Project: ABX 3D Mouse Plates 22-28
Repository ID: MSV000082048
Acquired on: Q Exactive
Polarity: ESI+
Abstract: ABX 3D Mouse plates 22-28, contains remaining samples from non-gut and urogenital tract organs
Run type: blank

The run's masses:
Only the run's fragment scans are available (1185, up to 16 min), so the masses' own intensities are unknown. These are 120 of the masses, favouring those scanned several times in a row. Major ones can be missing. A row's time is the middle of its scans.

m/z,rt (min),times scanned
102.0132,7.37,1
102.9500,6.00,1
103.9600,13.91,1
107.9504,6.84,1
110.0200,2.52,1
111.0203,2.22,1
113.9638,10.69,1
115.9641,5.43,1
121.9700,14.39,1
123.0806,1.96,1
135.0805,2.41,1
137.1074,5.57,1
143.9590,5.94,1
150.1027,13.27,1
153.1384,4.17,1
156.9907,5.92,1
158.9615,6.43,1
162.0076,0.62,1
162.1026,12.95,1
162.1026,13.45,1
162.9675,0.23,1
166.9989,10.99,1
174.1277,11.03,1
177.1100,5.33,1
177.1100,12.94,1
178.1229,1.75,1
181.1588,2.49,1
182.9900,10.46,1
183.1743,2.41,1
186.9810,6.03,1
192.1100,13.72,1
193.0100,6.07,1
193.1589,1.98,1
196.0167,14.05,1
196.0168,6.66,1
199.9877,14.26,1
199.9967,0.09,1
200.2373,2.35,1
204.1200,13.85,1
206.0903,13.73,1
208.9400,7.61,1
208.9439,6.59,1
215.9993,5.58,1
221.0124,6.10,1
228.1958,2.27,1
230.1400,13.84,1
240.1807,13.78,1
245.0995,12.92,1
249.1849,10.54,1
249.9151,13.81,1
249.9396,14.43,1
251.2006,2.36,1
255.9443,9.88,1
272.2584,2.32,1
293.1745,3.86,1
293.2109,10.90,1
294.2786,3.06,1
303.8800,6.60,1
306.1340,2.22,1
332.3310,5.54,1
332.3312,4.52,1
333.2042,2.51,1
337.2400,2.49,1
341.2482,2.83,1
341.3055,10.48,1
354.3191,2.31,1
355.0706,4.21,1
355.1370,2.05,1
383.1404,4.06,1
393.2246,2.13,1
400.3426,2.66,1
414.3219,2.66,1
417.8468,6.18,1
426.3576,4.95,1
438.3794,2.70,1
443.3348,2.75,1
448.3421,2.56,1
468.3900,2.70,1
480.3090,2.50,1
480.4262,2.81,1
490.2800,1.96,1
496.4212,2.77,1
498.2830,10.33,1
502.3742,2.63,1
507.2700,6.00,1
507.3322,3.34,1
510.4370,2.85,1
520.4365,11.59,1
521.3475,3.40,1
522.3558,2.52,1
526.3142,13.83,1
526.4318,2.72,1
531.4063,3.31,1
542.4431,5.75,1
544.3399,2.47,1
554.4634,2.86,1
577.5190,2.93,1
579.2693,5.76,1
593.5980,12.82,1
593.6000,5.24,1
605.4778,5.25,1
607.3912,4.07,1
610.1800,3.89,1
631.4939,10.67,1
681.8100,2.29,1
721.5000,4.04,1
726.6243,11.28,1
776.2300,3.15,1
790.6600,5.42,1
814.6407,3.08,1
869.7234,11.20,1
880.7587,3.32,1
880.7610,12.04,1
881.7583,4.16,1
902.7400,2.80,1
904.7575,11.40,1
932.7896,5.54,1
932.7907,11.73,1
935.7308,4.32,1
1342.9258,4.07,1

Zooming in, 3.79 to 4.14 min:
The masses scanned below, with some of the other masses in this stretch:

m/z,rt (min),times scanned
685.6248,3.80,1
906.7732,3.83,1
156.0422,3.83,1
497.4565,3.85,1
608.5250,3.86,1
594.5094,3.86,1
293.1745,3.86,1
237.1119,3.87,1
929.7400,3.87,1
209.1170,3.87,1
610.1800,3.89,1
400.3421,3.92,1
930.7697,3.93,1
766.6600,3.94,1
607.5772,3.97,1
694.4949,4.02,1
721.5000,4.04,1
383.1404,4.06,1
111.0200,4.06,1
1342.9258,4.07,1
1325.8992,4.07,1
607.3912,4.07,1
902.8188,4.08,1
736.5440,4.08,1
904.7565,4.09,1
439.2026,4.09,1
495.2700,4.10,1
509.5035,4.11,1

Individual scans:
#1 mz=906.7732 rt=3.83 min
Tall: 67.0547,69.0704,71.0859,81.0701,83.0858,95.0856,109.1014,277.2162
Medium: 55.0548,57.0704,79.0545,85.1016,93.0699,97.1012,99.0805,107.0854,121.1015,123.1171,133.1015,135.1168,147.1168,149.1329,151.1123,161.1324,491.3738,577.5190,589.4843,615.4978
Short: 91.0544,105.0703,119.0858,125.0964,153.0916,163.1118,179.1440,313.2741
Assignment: Best ion formula, uncertain: C55H104NO8+.
Annotated peaks: 55.0548 = C4H7+; 57.0704 = C4H9+; 67.0547 = C5H7+; 69.0704 = C5H9+; 71.0859 = C5H11+; 79.0545 = C6H7+; 81.0701 = C6H9+; 83.0858 = C6H11+; 85.1016 = C6H13+; 91.0544 = C7H7+; 93.0699 = C7H9+; 95.0856 = C7H11+; 97.1012 = C7H13+; 99.0805 = C6H11O+; 105.0703 = C8H9+; 107.0854 = C8H11+; 109.1014 = C8H13+; 119.0858 = C9H11+; 121.1015 = C9H13+; 123.1171 = C9H15+; 125.0964 = C8H13O+; 133.1015 = C10H13+; 135.1168 = C10H15+; 147.1168 = C11H15+; 149.1329 = C11H17+; 151.1123 = C10H15O+; 153.0916 = C9H13O2+; 161.1324 = C12H17+; 163.1118 = C11H15O+; 179.1440 = C12H19O+; 277.2162 = C18H29O2+; 313.2741 = C19H37O3+; 491.3738 = C30H51O5+; 577.5190 = C37H69O4+; 589.4843 = C37H65O5+

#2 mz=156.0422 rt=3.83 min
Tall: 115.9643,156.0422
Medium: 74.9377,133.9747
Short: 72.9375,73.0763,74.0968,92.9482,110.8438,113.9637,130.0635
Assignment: Likely inorganic or metal-containing ion. Confidence 0.80.

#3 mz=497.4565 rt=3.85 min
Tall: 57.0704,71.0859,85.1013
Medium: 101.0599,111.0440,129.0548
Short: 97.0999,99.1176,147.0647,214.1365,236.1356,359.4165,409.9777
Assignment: Ion formula C31H61O4+; adduct and structure open. Confidence 0.99.
Annotated peaks: 57.0704 = C4H9+; 71.0859 = C5H11+; 85.1013 = C6H13+; 99.1176 = C7H15+; 101.0599 = C5H9O2+; 111.0440 = C6H7O2+; 129.0548 = C6H9O3+; 147.0647 = C6H11O4+

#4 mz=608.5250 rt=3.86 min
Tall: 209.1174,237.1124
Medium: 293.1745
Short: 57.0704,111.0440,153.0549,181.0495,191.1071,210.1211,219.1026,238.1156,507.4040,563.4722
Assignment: Best ion formula, uncertain: C37H70NO5+. Confidence 0.59.
Annotated peaks: 153.0549 = C8H9O3+; 181.0495 = C9H9O4+; 191.1071 = C12H15O2+; 209.1174 = C12H17O3+; 237.1124 = C13H17O4+; 293.1745 = C17H25O4+; 507.4040 = C31H55O5+

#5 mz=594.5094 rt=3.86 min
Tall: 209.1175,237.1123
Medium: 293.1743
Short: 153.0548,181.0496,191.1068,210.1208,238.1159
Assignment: C36H68NO5+ fits the precursor's mass; [M+NH4]+ of C36H64O5. Structure not assigned.
Annotated peaks: 153.0548 = C8H9O3+; 181.0496 = C9H9O4+; 191.1068 = C12H15O2+; 209.1175 = C12H17O3+; 237.1123 = C13H17O4+; 293.1743 = C17H25O4+

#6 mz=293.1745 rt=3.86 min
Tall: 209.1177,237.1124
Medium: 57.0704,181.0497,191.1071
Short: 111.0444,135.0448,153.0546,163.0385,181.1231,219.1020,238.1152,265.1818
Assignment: Best ion formula, uncertain: C17H25O4+. The call may need more than this one scan. Confidence 0.53.
Annotated peaks: 57.0704 = C4H9+; 111.0444 = C6H7O2+; 153.0546 = C8H9O3+; 181.0497 = C9H9O4+; 191.1071 = C12H15O2+; 209.1177 = C12H17O3+ (C5H8O lost); 219.1020 = C13H15O3+ (C4H10O lost); 237.1124 = C13H17O4+ (C4H8 lost)

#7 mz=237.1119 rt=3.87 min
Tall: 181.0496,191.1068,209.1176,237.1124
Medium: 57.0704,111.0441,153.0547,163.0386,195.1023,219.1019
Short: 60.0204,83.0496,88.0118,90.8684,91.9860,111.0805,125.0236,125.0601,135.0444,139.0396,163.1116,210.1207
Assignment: Ion formula C13H17O4+; adduct and structure open. Confidence 0.99.
Annotated peaks: 57.0704 = C4H9+; 83.0496 = C5H7O+; 111.0441 = C6H7O2+; 111.0805 = C7H11O+; 125.0236 = C6H5O3+; 125.0601 = C7H9O2+; 135.0444 = C8H7O2+; 139.0396 = C7H7O3+ (C6H10O lost); 153.0547 = C8H9O3+ (C5H8O lost); 163.0386 = C9H7O3+ (C4H10O lost); 163.1116 = C11H15O+ (C2H2O3 lost); 181.0496 = C9H9O4+ (C4H8 lost); 191.1068 = C12H15O2+ (CH2O2 lost); 195.1023 = C11H15O3+ (C2H2O lost); 209.1176 = C12H17O3+ (CO lost); 219.1019 = C13H15O3+ (H2O lost); 237.1124 = C13H17O4+ (precursor)

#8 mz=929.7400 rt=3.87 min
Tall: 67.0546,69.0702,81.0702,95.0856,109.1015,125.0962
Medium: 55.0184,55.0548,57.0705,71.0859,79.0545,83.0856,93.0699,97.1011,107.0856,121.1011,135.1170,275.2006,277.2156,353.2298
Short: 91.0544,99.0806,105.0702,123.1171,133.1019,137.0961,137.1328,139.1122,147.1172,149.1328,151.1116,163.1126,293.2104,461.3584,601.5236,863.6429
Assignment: Fragments with one fitting formula: 163.1126 C11H15O+, 149.1328 C11H17+, 147.1172 C11H15+, 139.1122 C9H15O+, 137.1328 C10H17+, 137.0961 C9H13O+, 135.1170 C10H15+, 133.1019 C10H13+, 125.0962 C8H13O+, 123.1171 C9H15+, 121.1011 C9H13+, 109.1015 C8H13+, 107.0856 C8H11+, 105.0702 C8H9+, 99.0806 C6H11O+, 97.1011 C7H13+, 95.0856 C7H11+, 93.0699 C7H9+, 91.0544 C7H7+, 83.0856 C6H11+, 81.0702 C6H9+, 79.0545 C6H7+, 71.0859 C5H11+, 69.0702 C5H9+, 67.0546 C5H7+, 57.0705 C4H9+, 55.0548 C4H7+, 55.0184 C3H3O+.

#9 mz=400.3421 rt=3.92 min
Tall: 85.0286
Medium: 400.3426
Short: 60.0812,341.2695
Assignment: Lipid: CAR 16:0 (C23H45NO4, [M+H]+).
Annotated peaks: 60.0812 = C3H10N+; 85.0286 = C4H5O2+; 341.2695 = C20H37O4+ (C3H9N lost); 400.3426 = C23H46NO4+ (precursor)

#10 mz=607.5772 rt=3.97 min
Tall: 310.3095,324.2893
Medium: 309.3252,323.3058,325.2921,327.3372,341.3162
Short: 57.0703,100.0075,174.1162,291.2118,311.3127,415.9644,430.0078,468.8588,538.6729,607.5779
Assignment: C38H75N2O3+; most likely C38H74N2O3 as [M+H]+. No structure assigned. Confidence 0.90.
Annotated peaks: 57.0703 = C4H9+; 323.3058 = C20H39N2O+; 324.2893 = C20H38NO2+; 327.3372 = C20H43N2O+; 341.3162 = C20H41N2O2+; 607.5779 = C38H75N2O3+ (precursor)

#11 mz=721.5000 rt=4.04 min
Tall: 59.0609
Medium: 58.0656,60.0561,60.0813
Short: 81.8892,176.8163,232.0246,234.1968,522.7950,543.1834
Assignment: Fragments with one fitting formula: 60.0813 C3H10N+, 59.0609 C2H7N2+, 58.0656 C3H8N+.

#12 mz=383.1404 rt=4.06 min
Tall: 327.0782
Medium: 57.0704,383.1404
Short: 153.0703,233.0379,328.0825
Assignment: [M+H]+ of C22H23O4P; a weak lead is (2-tert-butylphenyl) diphenyl phosphate, CC(C)(C)c1ccccc1OP(=O)(Oc1ccccc1)Oc1ccccc1 or something close to it. Confidence 0.51.
Annotated peaks: 57.0704 = C4H9+; 327.0782 = C18H16O4P+ (C4H8 lost); 383.1404 = C22H24O4P+ (precursor)
Candidates for C22H23O4P [M+H]+, with the chance of each: (2-tert-butylphenyl) diphenyl phosphate, CC(C)(C)c1ccccc1OP(=O)(Oc1ccccc1)Oc1ccccc1: 17%; (4-tert-butylphenyl) diphenyl phosphate, CC(C)(C)c1ccc(OP(=O)(Oc2ccccc2)Oc2ccccc2)cc1: 17%; other: 66%

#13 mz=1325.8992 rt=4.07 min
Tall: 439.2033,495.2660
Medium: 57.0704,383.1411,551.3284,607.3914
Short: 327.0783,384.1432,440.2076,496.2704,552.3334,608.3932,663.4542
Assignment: Likely Tris(2,4-di-tert-butylphenyl)phosphate, CC(C)(C)c1ccc(OP(=O)(Oc2ccc(C(C)(C)C)cc2C(C)(C)C)Oc2ccc(C(C)(C)C)cc2C(C)(C)C)c(C(C)(C)C)c1 (C42H63O4P, [2M+H]+). Confidence 0.77. Class: Organic phosphoric acids and derivatives. This ion alone may not settle the call.
Annotated peaks: 57.0704 = C4H9+ from *C(C)(C)C; 327.0783 = C18H16O4P+; 383.1411 = C22H24O4P+

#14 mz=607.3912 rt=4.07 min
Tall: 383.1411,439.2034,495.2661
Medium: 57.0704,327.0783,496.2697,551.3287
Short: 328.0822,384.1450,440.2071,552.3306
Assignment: C38H56O4P+; most likely C38H55O4P as [M+H]+. No structure assigned. Confidence 0.96.
Annotated peaks: 57.0704 = C4H9+; 327.0783 = C18H16O4P+; 383.1411 = C22H24O4P+; 439.2034 = C26H32O4P+; 495.2661 = C30H40O4P+; 551.3287 = C34H48O4P+ (C4H8 lost)
Candidates for C38H55O4P [M+H]+, with the chance of each: CC(C)(C)c1ccc(OP(=O)(Oc2ccc(C(C)(C)C)cc2C(C)(C)C)Oc2ccc(C(C)(C)C)cc2C(C)(C)C)cc1 (in silico): 15%; (2-tert-butylphenyl) bis(2,4-ditert-butylphenyl) phosphate, CC(C)(C)c1ccc(OP(=O)(Oc2ccccc2C(C)(C)C)Oc2ccc(C(C)(C)C)cc2C(C)(C)C)c(C(C)(C)C)c1: 14%; other: 71%

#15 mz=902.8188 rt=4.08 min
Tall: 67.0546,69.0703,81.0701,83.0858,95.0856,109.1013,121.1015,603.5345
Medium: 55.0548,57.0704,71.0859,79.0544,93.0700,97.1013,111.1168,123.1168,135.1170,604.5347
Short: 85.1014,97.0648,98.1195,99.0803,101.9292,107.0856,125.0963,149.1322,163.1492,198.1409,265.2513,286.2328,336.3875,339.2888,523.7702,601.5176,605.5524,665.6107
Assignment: [M+NH4]+ of TG 54:3, C57H104O6 (rule-based lipid annotation).
Annotated peaks: 55.0548 = C4H7+; 57.0704 = C4H9+; 67.0546 = C5H7+; 69.0703 = C5H9+; 71.0859 = C5H11+; 79.0544 = C6H7+; 81.0701 = C6H9+; 83.0858 = C6H11+; 85.1014 = C6H13+; 93.0700 = C7H9+; 95.0856 = C7H11+; 97.0648 = C6H9O+; 97.1013 = C7H13+; 99.0803 = C6H11O+; 107.0856 = C8H11+; 109.1013 = C8H13+; 111.1168 = C8H15+; 121.1015 = C9H13+; 123.1168 = C9H15+; 125.0963 = C8H13O+; 135.1170 = C10H15+; 149.1322 = C11H17+; 163.1492 = C12H19+; 339.2888 = C21H39O3+; 601.5176 = C39H69O4+; 603.5345 = C39H71O4+; 605.5524 = C39H73O4+; 665.6107 = C42H81O5+

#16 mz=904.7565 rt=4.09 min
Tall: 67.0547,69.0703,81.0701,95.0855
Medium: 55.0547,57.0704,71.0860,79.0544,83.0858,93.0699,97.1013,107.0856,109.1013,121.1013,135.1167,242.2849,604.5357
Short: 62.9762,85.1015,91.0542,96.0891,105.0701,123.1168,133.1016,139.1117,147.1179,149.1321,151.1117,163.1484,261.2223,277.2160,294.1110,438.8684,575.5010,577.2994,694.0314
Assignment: Likely the lipid CAR 18:0;O (C25H49NO5, [2M+NH4]+). This ion alone may not settle the call. Confidence 0.73.
Annotated peaks: 55.0547 = C4H7+; 57.0704 = C4H9+; 67.0547 = C5H7+; 69.0703 = C5H9+; 71.0860 = C5H11+; 79.0544 = C6H7+; 81.0701 = C6H9+; 83.0858 = C6H11+; 85.1015 = C6H13+; 91.0542 = C7H7+; 93.0699 = C7H9+; 95.0855 = C7H11+; 97.1013 = C7H13+; 105.0701 = C8H9+; 107.0856 = C8H11+; 109.1013 = C8H13+; 121.1013 = C9H13+; 123.1168 = C9H15+; 133.1016 = C10H13+; 135.1167 = C10H15+; 139.1117 = C9H15O+; 147.1179 = C11H15+; 149.1321 = C11H17+; 151.1117 = C10H15O+; 163.1484 = C12H19+; 242.2849 = C16H36N+; 261.2223 = C18H29O+; 277.2160 = C18H29O2+; 575.5010 = C32H67N2O6+

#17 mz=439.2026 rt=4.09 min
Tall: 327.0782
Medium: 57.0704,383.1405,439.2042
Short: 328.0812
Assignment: C26H32O4P+; most likely C26H31O4P as [M+H]+. No structure assigned. Confidence 0.98.
Annotated peaks: 57.0704 = C4H9+; 327.0782 = C18H16O4P+; 383.1405 = C22H24O4P+ (C4H8 lost); 439.2042 = C26H32O4P+ (precursor)
Candidates for C26H31O4P [M+H]+, with the chance of each: bis(4-tert-butylphenyl) phenyl phosphate, CC(C)(C)c1ccc(OP(=O)(Oc2ccccc2)Oc2ccc(C(C)(C)C)cc2)cc1: 16%; bis(2-tert-butylphenyl) phenyl phosphate, CC(C)(C)c1ccccc1OP(=O)(Oc1ccccc1)Oc1ccccc1C(C)(C)C: 15%; (2,4-ditert-butylphenyl) diphenyl phosphate, CC(C)(C)c1ccc(OP(=O)(Oc2ccccc2)Oc2ccccc2)c(C(C)(C)C)c1: 5%; bis(3-tert-butylphenyl) phenyl phosphate, CC(C)(C)c1cccc(OP(=O)(Oc2ccccc2)Oc2cccc(C(C)(C)C)c2)c1: 3%; other: 61%

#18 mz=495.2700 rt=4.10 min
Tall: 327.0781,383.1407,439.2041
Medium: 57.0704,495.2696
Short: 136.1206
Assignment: Ion formula C37H35O+; adduct and structure open. May be an in-source fragment.

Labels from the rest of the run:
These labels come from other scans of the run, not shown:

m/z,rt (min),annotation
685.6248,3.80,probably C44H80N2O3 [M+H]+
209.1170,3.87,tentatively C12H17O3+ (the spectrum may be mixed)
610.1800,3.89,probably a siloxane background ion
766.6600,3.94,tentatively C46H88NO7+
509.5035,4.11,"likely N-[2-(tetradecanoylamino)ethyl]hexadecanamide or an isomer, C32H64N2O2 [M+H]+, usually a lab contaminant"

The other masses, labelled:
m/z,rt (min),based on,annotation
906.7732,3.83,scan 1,tentatively C55H104NO8+
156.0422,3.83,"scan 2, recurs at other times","probably an inorganic or metal-containing ion (perhaps background, or a peak's tail)"
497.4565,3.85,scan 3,C31H61O4+
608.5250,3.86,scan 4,tentatively C37H70NO5+
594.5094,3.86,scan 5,probably C36H64O5 [M+NH4]+
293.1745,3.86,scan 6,tentatively C17H25O4+
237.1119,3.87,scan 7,C13H17O4+
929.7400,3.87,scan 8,unlabelled
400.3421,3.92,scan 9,"CAR 16:0, C23H45NO4 [M+H]+"
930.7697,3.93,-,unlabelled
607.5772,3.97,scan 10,probably C38H74N2O3 [M+H]+
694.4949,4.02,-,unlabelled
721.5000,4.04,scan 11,unlabelled
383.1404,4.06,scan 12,"tentatively (2-tert-butylphenyl) diphenyl phosphate or an isomer, C22H23O4P [M+H]+, usually a lab contaminant"
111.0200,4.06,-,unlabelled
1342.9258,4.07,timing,"probably [2M+NH4]+ of the molecule that gives 1325.8992 (likely Tris(2,4-di-tert-butylphenyl)phosphate), usually a lab contaminant"
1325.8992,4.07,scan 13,"likely Tris(2,4-di-tert-butylphenyl)phosphate, C42H63O4P [2M+H]+, usually a lab contaminant"
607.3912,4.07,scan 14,probably C38H55O4P [M+H]+
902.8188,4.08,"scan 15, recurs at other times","TG 54:3, C57H104O6 [M+NH4]+ (perhaps background, or a peak's tail)"
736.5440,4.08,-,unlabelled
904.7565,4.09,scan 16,"likely CAR 18:0;O, C25H49NO5 [2M+NH4]+"
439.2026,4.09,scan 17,probably C26H31O4P [M+H]+
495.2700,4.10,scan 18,probably C37H35O+

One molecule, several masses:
- At 4.07 min, 2 masses probably come from one molecule, likely Tris(2,4-di-tert-butylphenyl)phosphate (C42H63O4P), usually a lab contaminant: 1325.8992 [2M+H]+ and 1342.9258 [2M+NH4]+.